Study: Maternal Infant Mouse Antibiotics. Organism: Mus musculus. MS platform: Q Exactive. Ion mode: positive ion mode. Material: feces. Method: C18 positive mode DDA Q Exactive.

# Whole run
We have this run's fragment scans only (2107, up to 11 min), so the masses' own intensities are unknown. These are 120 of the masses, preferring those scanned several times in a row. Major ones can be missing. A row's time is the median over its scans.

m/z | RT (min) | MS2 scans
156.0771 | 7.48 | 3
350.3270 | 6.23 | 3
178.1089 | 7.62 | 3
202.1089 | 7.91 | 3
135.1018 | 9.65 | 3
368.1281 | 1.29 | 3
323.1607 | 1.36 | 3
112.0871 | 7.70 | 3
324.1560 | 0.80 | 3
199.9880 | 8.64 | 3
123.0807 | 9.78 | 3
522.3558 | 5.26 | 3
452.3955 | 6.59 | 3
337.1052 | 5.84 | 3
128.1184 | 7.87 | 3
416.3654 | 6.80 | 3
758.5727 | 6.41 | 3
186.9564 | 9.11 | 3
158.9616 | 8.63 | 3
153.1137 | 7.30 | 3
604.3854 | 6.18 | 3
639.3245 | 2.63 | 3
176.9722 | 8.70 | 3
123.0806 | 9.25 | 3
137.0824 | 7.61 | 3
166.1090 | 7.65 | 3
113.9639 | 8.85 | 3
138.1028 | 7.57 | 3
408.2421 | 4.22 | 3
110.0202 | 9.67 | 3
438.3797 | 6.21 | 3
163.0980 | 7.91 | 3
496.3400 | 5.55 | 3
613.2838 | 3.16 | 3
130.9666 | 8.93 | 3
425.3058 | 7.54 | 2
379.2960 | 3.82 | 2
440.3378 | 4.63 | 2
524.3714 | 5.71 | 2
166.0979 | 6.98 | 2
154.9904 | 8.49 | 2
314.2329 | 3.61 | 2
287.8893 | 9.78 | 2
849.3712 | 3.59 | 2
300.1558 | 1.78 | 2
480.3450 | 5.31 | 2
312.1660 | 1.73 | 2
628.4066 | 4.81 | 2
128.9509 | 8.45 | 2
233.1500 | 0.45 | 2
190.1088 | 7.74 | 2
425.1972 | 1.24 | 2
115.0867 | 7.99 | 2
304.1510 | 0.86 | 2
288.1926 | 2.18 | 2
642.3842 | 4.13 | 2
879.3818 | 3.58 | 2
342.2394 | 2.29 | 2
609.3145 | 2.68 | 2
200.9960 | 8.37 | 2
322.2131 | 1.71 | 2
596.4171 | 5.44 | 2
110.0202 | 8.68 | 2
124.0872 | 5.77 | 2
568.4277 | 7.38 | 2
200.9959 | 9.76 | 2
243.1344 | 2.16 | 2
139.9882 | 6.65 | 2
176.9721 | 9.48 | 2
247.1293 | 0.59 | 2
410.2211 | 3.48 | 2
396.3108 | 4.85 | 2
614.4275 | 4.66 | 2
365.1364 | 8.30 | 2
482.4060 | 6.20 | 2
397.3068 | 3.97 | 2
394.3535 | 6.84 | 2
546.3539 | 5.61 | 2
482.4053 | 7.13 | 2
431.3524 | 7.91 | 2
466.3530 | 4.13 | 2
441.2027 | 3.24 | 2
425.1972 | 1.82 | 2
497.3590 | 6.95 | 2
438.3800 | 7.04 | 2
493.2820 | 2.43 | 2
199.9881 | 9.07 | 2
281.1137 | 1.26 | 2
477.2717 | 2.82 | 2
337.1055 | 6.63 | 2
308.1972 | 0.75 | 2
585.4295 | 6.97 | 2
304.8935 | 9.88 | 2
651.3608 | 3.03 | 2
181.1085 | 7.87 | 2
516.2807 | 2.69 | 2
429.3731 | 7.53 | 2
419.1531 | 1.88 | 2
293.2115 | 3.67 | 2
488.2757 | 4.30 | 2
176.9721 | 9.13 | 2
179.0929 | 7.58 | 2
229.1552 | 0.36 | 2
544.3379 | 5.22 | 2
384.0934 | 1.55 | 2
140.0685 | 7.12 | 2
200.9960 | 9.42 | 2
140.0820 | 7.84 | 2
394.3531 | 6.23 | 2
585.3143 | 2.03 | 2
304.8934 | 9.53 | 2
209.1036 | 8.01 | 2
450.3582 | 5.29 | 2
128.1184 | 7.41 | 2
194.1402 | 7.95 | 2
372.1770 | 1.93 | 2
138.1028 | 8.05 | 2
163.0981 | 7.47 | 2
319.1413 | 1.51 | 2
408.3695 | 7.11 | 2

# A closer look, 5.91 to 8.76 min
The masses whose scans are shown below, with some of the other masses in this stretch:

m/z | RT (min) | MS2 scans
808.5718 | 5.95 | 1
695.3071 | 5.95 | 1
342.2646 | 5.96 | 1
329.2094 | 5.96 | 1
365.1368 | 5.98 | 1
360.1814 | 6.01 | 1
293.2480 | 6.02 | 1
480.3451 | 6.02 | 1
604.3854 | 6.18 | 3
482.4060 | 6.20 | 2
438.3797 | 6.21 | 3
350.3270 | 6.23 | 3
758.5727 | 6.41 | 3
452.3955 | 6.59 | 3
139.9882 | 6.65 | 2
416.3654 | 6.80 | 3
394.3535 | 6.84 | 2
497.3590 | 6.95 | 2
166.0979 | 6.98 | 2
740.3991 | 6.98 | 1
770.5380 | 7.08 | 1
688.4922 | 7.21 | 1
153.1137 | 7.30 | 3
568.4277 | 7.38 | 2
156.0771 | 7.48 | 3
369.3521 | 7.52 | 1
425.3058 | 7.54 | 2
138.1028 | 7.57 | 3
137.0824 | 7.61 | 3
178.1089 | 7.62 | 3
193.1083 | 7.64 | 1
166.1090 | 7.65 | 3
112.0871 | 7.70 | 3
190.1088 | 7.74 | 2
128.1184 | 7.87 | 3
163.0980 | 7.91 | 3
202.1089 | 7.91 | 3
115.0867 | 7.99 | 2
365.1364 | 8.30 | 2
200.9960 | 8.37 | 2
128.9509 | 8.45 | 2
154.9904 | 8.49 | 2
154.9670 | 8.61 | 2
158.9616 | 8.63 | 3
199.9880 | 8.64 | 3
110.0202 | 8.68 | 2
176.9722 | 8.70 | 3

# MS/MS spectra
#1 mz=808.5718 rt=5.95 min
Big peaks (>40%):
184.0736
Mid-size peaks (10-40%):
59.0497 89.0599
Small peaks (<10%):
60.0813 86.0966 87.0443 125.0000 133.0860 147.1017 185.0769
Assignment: Fragments: 184.0736 C5H15NO4P+, 86.0966 C5H12N+, 59.0497 C3H7O+. Likely formula C42H82NO11P ([M+H]+, ion C42H83NO11P+). Likely class: Glycerophospholipids.

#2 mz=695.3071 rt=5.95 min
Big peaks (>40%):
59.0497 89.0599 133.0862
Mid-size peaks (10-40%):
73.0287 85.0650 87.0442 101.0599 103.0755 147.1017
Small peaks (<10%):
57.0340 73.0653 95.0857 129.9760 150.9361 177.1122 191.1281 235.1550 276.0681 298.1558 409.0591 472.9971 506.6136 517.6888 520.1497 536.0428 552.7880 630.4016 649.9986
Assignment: Tentative formulas, best first: C38H47O12+ 0.71. Top candidate: [M+H]+ of C38H46O12. Under C38H47O12+: fragment formulas: 133.0862 C6H13O3+, 89.0599 C4H9O2+, 87.0442 C4H7O2+, 59.0497 C3H7O+.

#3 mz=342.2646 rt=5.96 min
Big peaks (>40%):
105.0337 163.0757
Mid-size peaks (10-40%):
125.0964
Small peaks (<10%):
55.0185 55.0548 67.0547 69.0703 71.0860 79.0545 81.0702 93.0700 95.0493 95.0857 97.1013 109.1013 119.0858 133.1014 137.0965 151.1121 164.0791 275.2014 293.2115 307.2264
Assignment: Peaks explained: 163.0757 C10H11O2+, 105.0337 C7H5O+. Tentatively the lipid FA 18:3;O2 methyl ester (C19H32O4, [M+NH4]+).

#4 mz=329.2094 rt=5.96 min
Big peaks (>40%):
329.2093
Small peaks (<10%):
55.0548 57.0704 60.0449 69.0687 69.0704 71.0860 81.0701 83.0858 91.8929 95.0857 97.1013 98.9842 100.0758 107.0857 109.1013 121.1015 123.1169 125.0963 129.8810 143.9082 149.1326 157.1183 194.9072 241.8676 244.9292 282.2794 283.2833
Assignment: Composition C19H30NaO3+; not identified further. Another ion of the same compound would help confirm this.

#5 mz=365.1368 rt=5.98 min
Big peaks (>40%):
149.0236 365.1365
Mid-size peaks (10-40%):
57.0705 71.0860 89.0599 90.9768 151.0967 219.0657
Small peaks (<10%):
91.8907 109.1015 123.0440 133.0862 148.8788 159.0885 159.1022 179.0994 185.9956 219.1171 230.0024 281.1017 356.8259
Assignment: [M+Na]+ of C20H22O5; a weak lead is Di(propylene glycol) dibenzoate, CC(COCC(C)OC(=O)c1ccccc1)OC(=O)c1ccccc1 or something close to it. Another ion of the same compound would help confirm this.

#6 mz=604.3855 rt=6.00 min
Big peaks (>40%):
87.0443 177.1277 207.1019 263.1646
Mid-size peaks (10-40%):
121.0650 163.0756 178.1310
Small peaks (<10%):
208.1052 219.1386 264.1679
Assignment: Fragment formulas: 263.1646 C16H23O3+, 207.1019 C12H15O3+, 177.1277 C12H17O+, 163.0756 C10H11O2+, 121.0650 C8H9O+, 87.0443 C4H7O2+. Likely Cc1cc(CCC(=O)OCCOCCOCCOC(=O)CCc2cc(C)c(O)c(C(C)(C)C)c2)cc(C(C)(C)C)c1O (C34H50O8, [M+NH4]+).
Candidates for C34H50O8 [M+NH4]+, with the chance of each:
- Cc1cc(CCC(=O)OCCOCCOCCOC(=O)CCc2cc(C)c(O)c(C(C)(C)C)c2)cc(C(C)(C)C)c1O: 85%
- none of these: 15%

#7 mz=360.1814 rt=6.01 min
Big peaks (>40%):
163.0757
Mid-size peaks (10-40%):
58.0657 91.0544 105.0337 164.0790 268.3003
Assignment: Peaks explained: 163.0757 C10H11O2+, 105.0337 C7H5O+, 91.0544 C7H7+. Tentatively Di(propylene glycol) dibenzoate, CC(COCC(C)OC(=O)c1ccccc1)OC(=O)c1ccccc1 (C20H22O5, [M+NH4]+). Likely class: Benzene and substituted derivatives.
Candidates for C20H22O5 [M+NH4]+, with the chance of each:
- Di(propylene glycol) dibenzoate, CC(COCC(C)OC(=O)c1ccccc1)OC(=O)c1ccccc1: 61%
- 2-(2-benzoyloxypropoxy)propyl benzoate, CC(COC(=O)c1ccccc1)OCC(C)OC(=O)c1ccccc1: 14%
- 2-(1-benzoyloxypropan-2-yloxy)propyl benzoate, CC(COC(=O)c1ccccc1)OC(C)COC(=O)c1ccccc1: 6%
- 3-(3-benzoyloxypropoxy)propyl benzoate, O=C(OCCCOCCCOC(=O)c1ccccc1)c1ccccc1: 4%
- none of these: 15%

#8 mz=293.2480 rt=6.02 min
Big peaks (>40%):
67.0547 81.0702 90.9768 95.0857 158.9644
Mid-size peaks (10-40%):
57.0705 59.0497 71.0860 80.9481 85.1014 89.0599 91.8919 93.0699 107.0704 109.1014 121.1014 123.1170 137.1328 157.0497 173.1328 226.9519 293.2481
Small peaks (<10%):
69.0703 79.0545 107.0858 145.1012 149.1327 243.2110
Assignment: Assigned ions: 123.1170 C9H15+, 109.1014 C8H13+, 95.0857 C7H11+, 81.0702 C6H9+, 67.0547 C5H7+, 59.0497 C3H7O+. Composition C19H33O2+; not identified further.

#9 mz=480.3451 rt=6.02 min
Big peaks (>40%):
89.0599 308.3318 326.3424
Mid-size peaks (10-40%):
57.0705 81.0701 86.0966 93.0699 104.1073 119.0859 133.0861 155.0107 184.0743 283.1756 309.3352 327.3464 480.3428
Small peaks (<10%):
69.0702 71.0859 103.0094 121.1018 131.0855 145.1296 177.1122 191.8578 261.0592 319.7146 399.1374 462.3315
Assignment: Assigned product ions: 326.3424 C21H44NO+, 308.3318 C21H42N+, 104.1073 C5H14NO+, 86.0966 C5H12N+, 81.0701 C6H9+, 57.0705 C4H9+. Likely formula C24H50NO6P ([M+H]+, ion C24H51NO6P+). Likely class: Glycerophospholipids.

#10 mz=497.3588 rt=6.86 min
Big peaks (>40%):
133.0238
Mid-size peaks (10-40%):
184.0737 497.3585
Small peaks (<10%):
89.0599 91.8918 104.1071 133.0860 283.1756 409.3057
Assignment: Fragments with one fitting formula: 104.1071 C5H14NO+, 89.0599 C4H9O2+.

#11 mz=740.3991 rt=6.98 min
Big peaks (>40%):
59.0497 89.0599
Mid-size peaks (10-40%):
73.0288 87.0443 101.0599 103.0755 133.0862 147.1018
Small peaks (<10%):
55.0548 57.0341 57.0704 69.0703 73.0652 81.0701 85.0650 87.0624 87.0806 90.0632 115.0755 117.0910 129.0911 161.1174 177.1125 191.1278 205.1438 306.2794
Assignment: Fragments with one fitting formula: 133.0862 C6H13O3+, 103.0755 C5H11O2+, 89.0599 C4H9O2+, 87.0443 C4H7O2+, 59.0497 C3H7O+. Commonly read as 133.0862 (polyethylene glycol unit), 89.0599 (polyethylene glycol unit), though other structures fit. Tentative formulas, best first: C34H63NO14P+ 0.39; C39H59NNaO11+ 0.08.

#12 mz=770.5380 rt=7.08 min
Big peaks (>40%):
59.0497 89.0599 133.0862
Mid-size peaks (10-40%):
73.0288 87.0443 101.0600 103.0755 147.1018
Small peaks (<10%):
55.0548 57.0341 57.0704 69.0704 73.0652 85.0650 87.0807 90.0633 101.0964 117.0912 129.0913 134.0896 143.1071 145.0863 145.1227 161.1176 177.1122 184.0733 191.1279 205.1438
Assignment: Fragments with one fitting formula: 133.0862 C6H13O3+, 103.0755 C5H11O2+, 89.0599 C4H9O2+, 87.0443 C4H7O2+, 59.0497 C3H7O+. Commonly read as 133.0862 (polyethylene glycol unit), 89.0599 (polyethylene glycol unit), though other structures fit.

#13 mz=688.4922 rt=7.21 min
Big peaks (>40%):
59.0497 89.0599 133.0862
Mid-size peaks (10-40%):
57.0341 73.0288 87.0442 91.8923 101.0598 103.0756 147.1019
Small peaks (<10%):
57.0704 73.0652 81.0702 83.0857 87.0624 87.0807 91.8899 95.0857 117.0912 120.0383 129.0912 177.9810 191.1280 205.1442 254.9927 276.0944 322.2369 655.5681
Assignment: Tentative formulas, best first: C37H71NO8P+ 0.84. Top candidate: [M+H]+ of C37H70NO8P. Under C37H71NO8P+: peaks explained: 103.0756 C5H11O2+, 87.0442 C4H7O2+, 59.0497 C3H7O+.

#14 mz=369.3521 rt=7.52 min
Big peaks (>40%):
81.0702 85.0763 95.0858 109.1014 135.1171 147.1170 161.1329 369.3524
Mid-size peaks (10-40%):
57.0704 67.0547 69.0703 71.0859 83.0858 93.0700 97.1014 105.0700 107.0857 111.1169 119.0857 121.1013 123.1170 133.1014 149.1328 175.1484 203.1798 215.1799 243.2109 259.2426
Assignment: Composition C27H45+; not identified further. Likely class: Steroids and steroid derivatives.

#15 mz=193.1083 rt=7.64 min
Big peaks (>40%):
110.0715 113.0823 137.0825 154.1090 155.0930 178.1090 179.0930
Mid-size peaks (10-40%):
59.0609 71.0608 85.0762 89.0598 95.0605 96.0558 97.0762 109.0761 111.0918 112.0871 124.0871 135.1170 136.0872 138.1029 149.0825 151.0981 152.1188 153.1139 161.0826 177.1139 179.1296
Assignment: Losses from the precursor: CH4O to 161.0826, C2H2O to 151.0981. Best ion formula, uncertain: C9H13N4O+. Another ion of the same compound would help confirm this.

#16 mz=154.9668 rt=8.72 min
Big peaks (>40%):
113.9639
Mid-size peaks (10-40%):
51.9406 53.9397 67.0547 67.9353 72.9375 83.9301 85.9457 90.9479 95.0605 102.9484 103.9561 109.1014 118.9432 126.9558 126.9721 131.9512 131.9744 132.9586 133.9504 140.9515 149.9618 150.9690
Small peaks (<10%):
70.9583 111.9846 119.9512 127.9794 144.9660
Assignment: Likely inorganic or metal-containing ion.

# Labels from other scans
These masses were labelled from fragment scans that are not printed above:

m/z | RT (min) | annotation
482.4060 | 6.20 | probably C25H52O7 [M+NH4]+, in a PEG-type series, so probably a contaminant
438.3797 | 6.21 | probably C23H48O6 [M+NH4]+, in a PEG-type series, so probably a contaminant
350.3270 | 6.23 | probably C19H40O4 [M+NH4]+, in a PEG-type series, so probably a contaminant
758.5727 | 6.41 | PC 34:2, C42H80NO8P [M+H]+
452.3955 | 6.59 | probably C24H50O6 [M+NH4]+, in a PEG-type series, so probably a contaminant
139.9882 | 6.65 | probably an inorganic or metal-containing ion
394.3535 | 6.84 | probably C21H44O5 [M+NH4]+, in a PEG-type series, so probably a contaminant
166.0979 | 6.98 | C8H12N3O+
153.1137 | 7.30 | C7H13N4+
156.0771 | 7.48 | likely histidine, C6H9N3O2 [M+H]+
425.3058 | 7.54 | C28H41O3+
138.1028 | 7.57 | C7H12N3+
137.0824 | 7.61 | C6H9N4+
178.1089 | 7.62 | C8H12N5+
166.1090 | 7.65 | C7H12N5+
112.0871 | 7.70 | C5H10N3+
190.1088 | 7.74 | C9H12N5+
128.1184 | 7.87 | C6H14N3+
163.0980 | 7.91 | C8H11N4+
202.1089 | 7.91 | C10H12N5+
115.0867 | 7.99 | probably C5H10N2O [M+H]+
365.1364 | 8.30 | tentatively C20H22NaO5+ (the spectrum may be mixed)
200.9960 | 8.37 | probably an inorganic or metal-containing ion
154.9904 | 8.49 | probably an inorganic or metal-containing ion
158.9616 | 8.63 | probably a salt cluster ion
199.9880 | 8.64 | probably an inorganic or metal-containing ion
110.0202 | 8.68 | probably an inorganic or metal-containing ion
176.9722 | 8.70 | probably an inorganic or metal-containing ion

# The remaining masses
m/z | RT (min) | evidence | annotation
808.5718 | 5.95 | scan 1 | probably C42H82NO11P [M+H]+
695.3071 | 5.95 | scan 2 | unknown
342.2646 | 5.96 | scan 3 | tentatively FA 18:3;O2 methyl ester, C19H32O4 [M+NH4]+
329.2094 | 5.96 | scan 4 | probably C19H30NaO3+
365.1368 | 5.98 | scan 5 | tentatively Di(propylene glycol) dibenzoate or an isomer, C20H22O5 [M+Na]+, usually a lab contaminant
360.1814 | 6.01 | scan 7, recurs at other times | tentatively Di(propylene glycol) dibenzoate, C20H22O5 [M+NH4]+, usually a lab contaminant (perhaps background, or a peak's tail)
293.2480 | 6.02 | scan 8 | C19H33O2+
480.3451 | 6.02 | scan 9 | probably C24H50NO6P [M+H]+
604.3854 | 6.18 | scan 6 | likely Cc1cc(CCC(=O)OCCOCCOCCOC(=O)CCc2cc(C)c(O)c(C(C)(C)C)c2)cc(C(C)(C)C)c1O, C34H50O8 [M+NH4]+, usually a lab contaminant
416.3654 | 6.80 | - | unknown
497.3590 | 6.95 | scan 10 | unknown
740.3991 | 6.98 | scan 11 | unknown
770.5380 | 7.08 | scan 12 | unknown
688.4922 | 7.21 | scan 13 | unknown
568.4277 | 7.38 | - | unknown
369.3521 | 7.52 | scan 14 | C27H45+
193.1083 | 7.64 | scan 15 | tentatively C9H13N4O+
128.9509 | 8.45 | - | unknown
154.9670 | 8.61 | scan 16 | probably an inorganic or metal-containing ion